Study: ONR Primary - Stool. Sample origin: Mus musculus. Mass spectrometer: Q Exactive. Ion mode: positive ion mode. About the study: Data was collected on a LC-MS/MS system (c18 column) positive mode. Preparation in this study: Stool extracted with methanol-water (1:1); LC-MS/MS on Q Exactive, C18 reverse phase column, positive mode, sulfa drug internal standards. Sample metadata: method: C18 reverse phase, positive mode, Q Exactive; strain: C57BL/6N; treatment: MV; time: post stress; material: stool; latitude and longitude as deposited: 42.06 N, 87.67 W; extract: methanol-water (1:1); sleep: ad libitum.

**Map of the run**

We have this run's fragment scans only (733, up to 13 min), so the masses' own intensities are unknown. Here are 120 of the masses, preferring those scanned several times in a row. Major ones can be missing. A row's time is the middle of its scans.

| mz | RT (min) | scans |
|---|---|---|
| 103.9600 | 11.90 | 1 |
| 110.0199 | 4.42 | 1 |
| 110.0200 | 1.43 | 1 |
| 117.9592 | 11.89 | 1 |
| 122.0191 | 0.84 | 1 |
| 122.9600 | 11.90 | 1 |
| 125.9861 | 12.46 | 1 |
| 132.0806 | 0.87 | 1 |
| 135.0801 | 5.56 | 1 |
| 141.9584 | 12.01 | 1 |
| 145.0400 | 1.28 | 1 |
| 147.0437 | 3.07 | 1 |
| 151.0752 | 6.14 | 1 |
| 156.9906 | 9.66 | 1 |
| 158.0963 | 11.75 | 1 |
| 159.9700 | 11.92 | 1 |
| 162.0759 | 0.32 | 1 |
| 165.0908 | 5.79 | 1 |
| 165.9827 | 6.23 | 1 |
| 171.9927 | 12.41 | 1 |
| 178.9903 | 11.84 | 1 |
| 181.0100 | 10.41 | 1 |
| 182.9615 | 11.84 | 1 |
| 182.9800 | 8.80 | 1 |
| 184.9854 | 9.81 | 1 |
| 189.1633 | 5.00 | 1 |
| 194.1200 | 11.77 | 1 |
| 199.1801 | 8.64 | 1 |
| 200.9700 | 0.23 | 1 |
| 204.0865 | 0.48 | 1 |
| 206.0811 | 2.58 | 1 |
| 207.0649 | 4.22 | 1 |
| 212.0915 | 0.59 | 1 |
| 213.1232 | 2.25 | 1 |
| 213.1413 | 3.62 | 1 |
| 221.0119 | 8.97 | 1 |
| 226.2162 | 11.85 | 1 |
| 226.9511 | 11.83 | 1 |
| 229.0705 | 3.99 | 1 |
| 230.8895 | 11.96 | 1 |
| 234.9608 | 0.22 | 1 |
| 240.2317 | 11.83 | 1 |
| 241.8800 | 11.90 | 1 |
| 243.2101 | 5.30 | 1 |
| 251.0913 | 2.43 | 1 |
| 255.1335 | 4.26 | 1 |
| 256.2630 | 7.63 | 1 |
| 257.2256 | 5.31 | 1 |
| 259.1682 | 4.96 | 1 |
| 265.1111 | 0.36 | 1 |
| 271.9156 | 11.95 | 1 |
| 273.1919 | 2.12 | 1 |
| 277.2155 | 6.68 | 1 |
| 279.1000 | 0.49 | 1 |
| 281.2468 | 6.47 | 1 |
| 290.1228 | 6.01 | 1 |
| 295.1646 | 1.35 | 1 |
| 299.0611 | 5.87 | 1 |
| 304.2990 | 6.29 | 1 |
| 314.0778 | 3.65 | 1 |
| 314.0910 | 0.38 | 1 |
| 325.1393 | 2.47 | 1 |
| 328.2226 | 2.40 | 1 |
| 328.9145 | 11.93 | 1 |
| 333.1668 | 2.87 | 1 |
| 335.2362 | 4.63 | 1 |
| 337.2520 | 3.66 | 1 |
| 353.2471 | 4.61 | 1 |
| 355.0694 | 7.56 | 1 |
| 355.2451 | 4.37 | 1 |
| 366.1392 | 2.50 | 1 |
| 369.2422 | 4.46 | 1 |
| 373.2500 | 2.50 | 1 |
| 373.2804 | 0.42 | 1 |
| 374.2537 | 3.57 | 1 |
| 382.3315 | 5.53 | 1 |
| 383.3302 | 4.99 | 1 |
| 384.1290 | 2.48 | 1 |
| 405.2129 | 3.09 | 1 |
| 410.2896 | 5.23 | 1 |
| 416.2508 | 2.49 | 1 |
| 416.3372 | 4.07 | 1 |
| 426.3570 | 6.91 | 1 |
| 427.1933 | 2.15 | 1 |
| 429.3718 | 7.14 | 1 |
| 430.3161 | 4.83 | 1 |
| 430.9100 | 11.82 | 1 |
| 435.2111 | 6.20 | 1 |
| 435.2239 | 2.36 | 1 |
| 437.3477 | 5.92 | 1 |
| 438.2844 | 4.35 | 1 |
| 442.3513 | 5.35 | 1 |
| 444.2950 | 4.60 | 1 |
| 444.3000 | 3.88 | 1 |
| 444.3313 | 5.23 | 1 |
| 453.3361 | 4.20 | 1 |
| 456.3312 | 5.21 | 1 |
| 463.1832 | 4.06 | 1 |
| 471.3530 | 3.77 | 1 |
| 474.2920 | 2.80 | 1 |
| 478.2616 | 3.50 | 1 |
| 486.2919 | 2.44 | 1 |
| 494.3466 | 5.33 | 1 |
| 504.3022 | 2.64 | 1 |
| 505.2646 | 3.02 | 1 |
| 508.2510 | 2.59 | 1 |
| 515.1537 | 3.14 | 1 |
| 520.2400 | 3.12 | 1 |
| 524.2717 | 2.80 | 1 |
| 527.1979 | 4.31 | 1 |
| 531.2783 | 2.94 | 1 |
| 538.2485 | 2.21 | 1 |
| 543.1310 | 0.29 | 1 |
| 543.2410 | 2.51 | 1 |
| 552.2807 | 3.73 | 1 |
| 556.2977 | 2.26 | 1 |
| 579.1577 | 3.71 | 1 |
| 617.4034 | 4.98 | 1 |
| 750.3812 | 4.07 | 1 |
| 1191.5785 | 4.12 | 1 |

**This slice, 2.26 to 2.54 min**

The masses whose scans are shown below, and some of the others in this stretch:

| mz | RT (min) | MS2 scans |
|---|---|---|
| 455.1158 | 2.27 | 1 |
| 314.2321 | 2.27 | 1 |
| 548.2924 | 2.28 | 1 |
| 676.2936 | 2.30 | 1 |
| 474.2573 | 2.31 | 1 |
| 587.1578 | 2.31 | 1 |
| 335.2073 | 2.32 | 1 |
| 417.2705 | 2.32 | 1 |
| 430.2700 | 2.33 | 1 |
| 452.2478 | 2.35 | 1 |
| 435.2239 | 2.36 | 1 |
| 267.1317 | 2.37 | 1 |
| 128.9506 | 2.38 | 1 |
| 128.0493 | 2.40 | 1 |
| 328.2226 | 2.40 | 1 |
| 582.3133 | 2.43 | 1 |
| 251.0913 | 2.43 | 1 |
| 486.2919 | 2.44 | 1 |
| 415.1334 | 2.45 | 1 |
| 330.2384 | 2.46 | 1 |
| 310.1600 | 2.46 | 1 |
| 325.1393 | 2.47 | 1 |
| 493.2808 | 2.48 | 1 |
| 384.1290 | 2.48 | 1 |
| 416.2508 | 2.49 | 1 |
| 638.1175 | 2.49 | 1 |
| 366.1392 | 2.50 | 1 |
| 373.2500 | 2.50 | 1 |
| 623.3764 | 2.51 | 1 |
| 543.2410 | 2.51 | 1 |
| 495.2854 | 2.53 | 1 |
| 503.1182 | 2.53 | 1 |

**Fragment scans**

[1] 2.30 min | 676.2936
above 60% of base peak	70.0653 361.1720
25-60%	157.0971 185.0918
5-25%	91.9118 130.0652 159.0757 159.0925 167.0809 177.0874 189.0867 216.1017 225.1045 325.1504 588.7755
Likely formula C30H41N7O11 ([M+H]+, ion C30H42N7O11+). Class: Polypeptides.
Fragment ions:
361.1720 C14H25N4O7+
325.1504 C14H21N4O5+
216.1017 C13H14NO2+
189.0867 C7H13N2O4+
185.0918 C8H13N2O3+
167.0809 C8H11N2O2+
159.0925 C10H11N2+
159.0757 C6H11N2O3+
157.0971 C7H13N2O2+
130.0652 C9H8N+
70.0653 C4H8N+

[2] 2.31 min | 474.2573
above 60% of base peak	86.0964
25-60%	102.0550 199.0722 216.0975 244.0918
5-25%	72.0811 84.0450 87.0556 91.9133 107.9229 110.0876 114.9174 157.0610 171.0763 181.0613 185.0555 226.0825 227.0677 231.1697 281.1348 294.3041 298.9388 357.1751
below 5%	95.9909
Likely formula C20H35N5O8 ([M+H]+, ion C20H36N5O8+). Class: Polypeptides.
Fragment ions:
281.1348 C10H21N2O7+
244.0918 C9H14N3O5+
231.1697 C11H23N2O3+
226.0825 C9H12N3O4+
216.0975 C8H14N3O4+
185.0555 C7H9N2O4+
181.0613 C8H9N2O3+
171.0763 C7H11N2O3+
157.0610 C6H9N2O3+
102.0550 C4H8NO2+
87.0556 C3H7N2O+
86.0964 C5H12N+
84.0450 C4H6NO+
72.0811 C4H10N+
Possible structures for C20H35N5O8 [M+H]+ (probability):
CC(C)CC(NC(=O)C(CCC(=O)O)NC(=O)C(N)CC(N)=O)C(=O)NC(C(=O)O)C(C)C (in silico) (0.10)
CCC(C)C(NC(=O)C(CCC(=O)O)NC(=O)C(N)CC(N)=O)C(=O)NC(C(=O)O)C(C)C (in silico) (0.03)
something else (0.87)

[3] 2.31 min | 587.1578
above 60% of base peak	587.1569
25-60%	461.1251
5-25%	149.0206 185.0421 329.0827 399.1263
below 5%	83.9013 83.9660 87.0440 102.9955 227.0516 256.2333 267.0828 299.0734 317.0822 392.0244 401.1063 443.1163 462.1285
Likely Cc1occc(=O)c1OC1OC(COC(=O)CC(C)(O)CC(=O)O)C(O)C(O)C1OC1OCC(O)(CO)C1O or a close isomer (C23H32O16, [M+Na]+). Class: Saccharolipids.
Fragment ions:
587.1569 C23H32NaO16+ precursor
461.1251 C17H26NaO13+
399.1263 C16H24NaO10+
329.0827 C12H18NaO9+
299.0734 C11H16NaO8+
267.0828 C11H16NaO6+
227.0516 C8H12NaO6+
185.0421 C6H10NaO5+
149.0206 C6H6NaO3+
87.0440 C4H7O2+

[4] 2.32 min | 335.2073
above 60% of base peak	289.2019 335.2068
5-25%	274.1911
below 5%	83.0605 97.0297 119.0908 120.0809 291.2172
Level 4: C17H27N4O3+.
Fragment ions:
335.2068 C17H27N4O3+ precursor
289.2019 C16H25N4O+ loss of CH2O2
274.1911 C16H24N3O+ loss of CH3NO2

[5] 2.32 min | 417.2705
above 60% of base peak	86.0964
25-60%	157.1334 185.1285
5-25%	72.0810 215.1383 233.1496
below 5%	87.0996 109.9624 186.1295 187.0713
Likely formula C19H36N4O6 ([M+H]+, ion C19H37N4O6+). Class: Polypeptides.
Fragment ions:
233.1496 C10H21N2O4+
215.1383 C10H19N2O3+
185.1285 C9H17N2O2+
157.1334 C8H17N2O+
86.0964 C5H12N+
72.0810 C4H10N+

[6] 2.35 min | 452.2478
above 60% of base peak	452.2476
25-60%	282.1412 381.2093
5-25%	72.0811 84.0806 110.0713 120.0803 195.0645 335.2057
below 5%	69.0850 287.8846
Likely formula C19H35N5O6 ([M+Na]+, ion C19H35N5NaO6+).
Fragment ions:
452.2476 C19H35N5NaO6+ precursor
381.2093 C16H30N4NaO5+ loss of C3H5NO
335.2057 C15H28N4NaO3+
120.0803 C8H10N+
110.0713 C5H8N3+
84.0806 C5H10N+
72.0811 C4H10N+

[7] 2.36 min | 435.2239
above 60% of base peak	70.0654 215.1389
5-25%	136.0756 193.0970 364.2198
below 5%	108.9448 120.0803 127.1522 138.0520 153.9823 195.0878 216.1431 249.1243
Likely formula C21H30N4O6 ([M+H]+, ion C21H31N4O6+). Class: Polypeptides.
Fragment ions:
215.1389 C10H19N2O3+
193.0970 C10H13N2O2+
136.0756 C8H10NO+
70.0654 C4H8N+
Possible structures for C21H30N4O6 [M+H]+ (probability):
CC(C)C(NC(=O)C1CCCN1C(=O)C(Cc1ccc(O)cc1)NC(=O)CN)C(=O)O (in silico) (0.21)
something else (0.79)

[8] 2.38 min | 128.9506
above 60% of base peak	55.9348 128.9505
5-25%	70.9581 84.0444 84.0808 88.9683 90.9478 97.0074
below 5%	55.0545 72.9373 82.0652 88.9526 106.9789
Reads as inorganic or metal-containing ion.

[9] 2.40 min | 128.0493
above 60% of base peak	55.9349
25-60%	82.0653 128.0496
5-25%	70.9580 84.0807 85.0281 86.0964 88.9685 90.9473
Ion formula C9H6N+; adduct and structure open. This ion alone may not settle the call. Some main peaks are unassigned, so the spectrum may be mixed.

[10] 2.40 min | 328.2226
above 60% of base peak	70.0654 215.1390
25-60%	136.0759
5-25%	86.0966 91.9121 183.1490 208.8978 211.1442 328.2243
[M+H]+ of C16H29N3O4; a weak lead is Ile-Pro-Val, CCC(C)C(N)C(=O)N1CCCC1C(=O)NC(C(=O)O)C(C)C or something close to it.
Fragment ions:
328.2243 C16H30N3O4+ precursor
215.1390 C10H19N2O3+
211.1442 C11H19N2O2+
183.1490 C10H19N2O+
136.0759 C8H10NO+
86.0966 C5H12N+
70.0654 C4H8N+

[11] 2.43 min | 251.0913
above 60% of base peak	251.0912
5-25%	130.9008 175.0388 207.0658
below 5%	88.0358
Ion formula probably C13H15O5+.
Fragment ions:
251.0912 C13H15O5+ precursor
207.0658 C11H11O4+ loss of C2H4O
175.0388 C10H7O3+ loss of C3H8O2

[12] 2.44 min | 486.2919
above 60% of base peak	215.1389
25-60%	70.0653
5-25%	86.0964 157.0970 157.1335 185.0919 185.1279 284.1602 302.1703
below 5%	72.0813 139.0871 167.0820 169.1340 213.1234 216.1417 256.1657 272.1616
Likely formula C22H39N5O7 ([M+H]+, ion C22H40N5O7+). Class: Polypeptides.
Fragment ions:
302.1703 C13H24N3O5+
284.1602 C13H22N3O4+
256.1657 C12H22N3O3+
215.1389 C10H19N2O3+
185.1279 C9H17N2O2+
185.0919 C8H13N2O3+
157.1335 C8H17N2O+
157.0970 C7H13N2O2+
86.0964 C5H12N+
70.0653 C4H8N+
Possible structures for C22H39N5O7 [M+H]+ (probability):
CC(C)CC(NC(=O)C(C)N)C(=O)NC(CO)C(=O)N1CCCC1C(=O)NC(C(=O)O)C(C)C (in silico) (0.06)
CC(C)CC(N)C(=O)NC(C)C(=O)NC(CO)C(=O)N1CCCC1C(=O)NC(C(=O)O)C(C)C (in silico) (0.06)
something else (0.88)

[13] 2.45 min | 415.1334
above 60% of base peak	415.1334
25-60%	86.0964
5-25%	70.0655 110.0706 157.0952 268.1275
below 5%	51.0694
Tentatively COC(=O)NC(C(=O)OC)C(O)Cc1c(C)nc2n(C)c3nc[nH]c3c(=O)n12 (C16H20N6O6, [M+Na]+). Class: Carboxylic acids and derivatives. This ion alone may not settle the call.
Fragment ions:
415.1334 C16H20N6NaO6+ precursor
268.1275 C10H16N6O3+•
157.0952 C5H14N2NaO2+
110.0706 C5H8N3+
86.0964 C5H12N+
70.0655 C4H8N+

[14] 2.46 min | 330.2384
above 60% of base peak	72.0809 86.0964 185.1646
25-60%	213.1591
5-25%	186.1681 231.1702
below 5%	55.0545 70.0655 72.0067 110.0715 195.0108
Likely formula C16H31N3O4 ([M+H]+, ion C16H32N3O4+).
Fragment ions:
231.1702 C11H23N2O3+ loss of C5H9NO
213.1591 C11H21N2O2+
185.1646 C10H21N2O+
86.0964 C5H12N+
72.0809 C4H10N+
Possible structures for C16H31N3O4 [M+H]+ (probability):
Leu-Val-Val, CC(C)CC(N)C(=O)NC(C(=O)NC(C(=O)O)C(C)C)C(C)C (0.11)
Ile-Val-Val, CCC(C)C(N)C(=O)NC(C(=O)NC(C(=O)O)C(C)C)C(C)C (0.05)
Val-Ile-Val, CCC(C)C(NC(=O)C(N)C(C)C)C(=O)NC(C(=O)O)C(C)C (0.05)
Val-Leu-Val, CC(C)CC(NC(=O)C(N)C(C)C)C(=O)NC(C(=O)O)C(C)C (0.03)
something else (0.76)

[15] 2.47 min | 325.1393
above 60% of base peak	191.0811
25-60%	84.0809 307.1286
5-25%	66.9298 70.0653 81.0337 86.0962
Tentatively Quinoxalinedione + 2Methyl +, Cc1cc2[nH]c(=O)c(=O)n(CC(O)C(O)C(O)CO)c2cc1C (C15H20N2O6, [M+H]+).
Fragment ions:
307.1286 C15H19N2O5+ loss of H2O
191.0811 C10H11N2O2+
86.0962 C5H12N+
84.0809 C5H10N+
81.0337 C5H5O+
70.0653 C4H8N+
Possible structures for C15H20N2O6 [M+H]+ (probability):
Quinoxalinedione + 2Methyl +, Cc1cc2[nH]c(=O)c(=O)n(CC(O)C(O)C(O)CO)c2cc1C (0.66)
something else (0.34)

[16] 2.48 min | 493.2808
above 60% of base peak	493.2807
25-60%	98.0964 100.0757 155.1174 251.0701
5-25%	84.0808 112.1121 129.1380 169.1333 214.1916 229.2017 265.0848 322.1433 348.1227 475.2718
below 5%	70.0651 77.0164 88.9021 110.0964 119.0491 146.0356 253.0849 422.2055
Likely formula C28H36N4O4 ([M+H]+, ion C28H37N4O4+).
Fragment ions:
493.2807 C28H37N4O4+ precursor
422.2055 C24H28N3O4+ loss of C4H9N
348.1227 C21H18NO4+
322.1433 C20H20NO3+
265.0848 C17H13O3+
253.0849 C16H13O3+
251.0701 C16H11O3+
229.2017 C11H25N4O+
214.1916 C11H24N3O+
169.1333 C9H17N2O+
155.1174 C8H15N2O+
146.0356 C7H4N3O+
129.1380 C7H17N2+
119.0491 C8H7O+
112.1121 C7H14N+
110.0964 C7H12N+
100.0757 C5H10NO+
98.0964 C6H12N+
84.0808 C5H10N+
70.0651 C4H8N+
Possible structures for C28H36N4O4 [M+H]+ (probability):
O=C1C2c3cc(ccc3OC2c2ccc(O)cc2)C2CC(O)=NCCCN1CCCCNCCCN2 (0.28)
O=C1CC2NCCCNCCCCN(CCCN1)C(=O)C=Cc1ccc(O)c(c1)Oc1ccc2cc1 (0.17)
O=C1CC2NCCCCNCCCN(CCCN1)C(=O)C1c3cc2ccc3OC1c1ccc(O)cc1 (0.05)
O=C1CC2NCCCNCCCCN(CCCN1)C(=O)C1c3c(cccc32)OC1c1ccc(O)cc1 (0.04)
something else (0.46)

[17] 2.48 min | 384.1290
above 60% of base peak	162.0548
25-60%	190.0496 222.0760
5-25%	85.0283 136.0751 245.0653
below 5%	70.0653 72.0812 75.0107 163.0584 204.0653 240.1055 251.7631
Likely formula C17H21NO9 ([M+H]+, ion C17H22NO9+).
Fragment ions:
245.0653 C10H13O7+
222.0760 C11H12NO4+
190.0496 C10H8NO3+
162.0548 C9H8NO2+
136.0751 C8H10NO+
85.0283 C4H5O2+
70.0653 C4H8N+

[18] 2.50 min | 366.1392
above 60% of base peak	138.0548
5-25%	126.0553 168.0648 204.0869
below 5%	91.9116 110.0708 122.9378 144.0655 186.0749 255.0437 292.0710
Gal.beta.1-4GlcNAc, C14H25NO11, [M+H-H2O]+, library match (level 2). SMILES CC(=O)NC1C(O)OC(CO)C(OC2OC(CO)C(O)C(O)C2O)C1O A positional isomer or stereoisomer could give the same spectrum. Class: Organic oxygen compounds / Organooxygen compounds.
Fragment ions:
204.0869 C8H14NO5+
186.0749 C8H12NO4+
168.0648 C8H10NO3+
144.0655 C6H10NO3+
138.0548 C7H8NO2+
126.0553 C6H8NO2+

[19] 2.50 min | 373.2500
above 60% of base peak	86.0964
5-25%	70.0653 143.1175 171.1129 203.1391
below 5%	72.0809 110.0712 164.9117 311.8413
Small ions: 171.1129 C8H15N2O2+, 143.1175 C7H15N2O+, 86.0964 C5H12N+, 70.0653 C4H8N+. Commonly read as 86.0964 (leucine or isoleucine immonium), though other structures fit. Formula: undetermined. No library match.

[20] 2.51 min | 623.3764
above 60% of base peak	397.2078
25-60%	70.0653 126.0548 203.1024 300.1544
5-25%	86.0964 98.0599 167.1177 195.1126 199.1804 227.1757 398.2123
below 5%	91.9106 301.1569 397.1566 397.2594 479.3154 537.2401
Likely formula C30H50N6O8 ([M+H]+, ion C30H51N6O8+). Class: Polypeptides.
Fragment ions:
397.2594 C23H33N4O2+
397.2078 C18H29N4O6+
300.1544 C13H22N3O5+
227.1757 C12H23N2O2+
203.1024 C8H15N2O4+
199.1804 C11H23N2O+
195.1126 C10H15N2O2+
167.1177 C9H15N2O+
126.0548 C6H8NO2+
98.0599 C5H8NO+
86.0964 C5H12N+
70.0653 C4H8N+

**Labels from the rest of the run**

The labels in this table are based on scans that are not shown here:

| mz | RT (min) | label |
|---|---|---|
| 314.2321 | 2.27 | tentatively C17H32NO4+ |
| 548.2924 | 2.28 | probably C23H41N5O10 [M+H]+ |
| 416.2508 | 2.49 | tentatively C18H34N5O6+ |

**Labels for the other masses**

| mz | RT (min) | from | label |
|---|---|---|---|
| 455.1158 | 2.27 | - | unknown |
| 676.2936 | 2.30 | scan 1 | probably C30H41N7O11 [M+H]+ |
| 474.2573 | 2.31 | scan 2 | probably C20H35N5O8 [M+H]+ |
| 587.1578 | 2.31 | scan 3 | likely Cc1occc(=O)c1OC1OC(COC(=O)CC(C)(O)CC(=O)O)C(O)C(O)C1OC1OCC(O)(CO)C1O or an isomer, C23H32O16 [M+Na]+ |
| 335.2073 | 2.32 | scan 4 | C17H27N4O3+ |
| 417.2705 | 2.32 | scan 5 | probably C19H36N4O6 [M+H]+ |
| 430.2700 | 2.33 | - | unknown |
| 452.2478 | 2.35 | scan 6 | probably C19H35N5O6 [M+Na]+ |
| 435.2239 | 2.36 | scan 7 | probably C21H30N4O6 [M+H]+ |
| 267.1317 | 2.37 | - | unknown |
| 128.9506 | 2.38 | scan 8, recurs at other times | probably an inorganic or metal-containing ion (perhaps background, or a peak's tail) |
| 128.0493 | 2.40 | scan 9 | probably C9H6N+ (the spectrum may be mixed) |
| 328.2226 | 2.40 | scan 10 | tentatively Ile-Pro-Val or an isomer, C16H29N3O4 [M+H]+ |
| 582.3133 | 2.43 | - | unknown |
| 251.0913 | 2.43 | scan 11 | tentatively C13H15O5+ |
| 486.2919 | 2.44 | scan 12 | probably C22H39N5O7 [M+H]+ |
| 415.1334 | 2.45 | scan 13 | tentatively COC(=O)NC(C(=O)OC)C(O)Cc1c(C)nc2n(C)c3nc[nH]c3c(=O)n12, C16H20N6O6 [M+Na]+ |
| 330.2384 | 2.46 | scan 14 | probably C16H31N3O4 [M+H]+ |
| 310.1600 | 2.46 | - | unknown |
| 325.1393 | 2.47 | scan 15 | tentatively Quinoxalinedione + 2Methyl +, C15H20N2O6 [M+H]+ |
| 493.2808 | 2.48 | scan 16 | probably C28H36N4O4 [M+H]+ |
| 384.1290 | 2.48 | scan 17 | probably C17H21NO9 [M+H]+ |
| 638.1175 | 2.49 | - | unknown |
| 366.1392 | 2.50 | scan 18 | putatively Gal.beta.1-4GlcNAc or an isomer, C14H25NO11 [M+H-H2O]+ |
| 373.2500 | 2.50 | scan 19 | unknown |
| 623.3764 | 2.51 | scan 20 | probably C30H50N6O8 [M+H]+ |
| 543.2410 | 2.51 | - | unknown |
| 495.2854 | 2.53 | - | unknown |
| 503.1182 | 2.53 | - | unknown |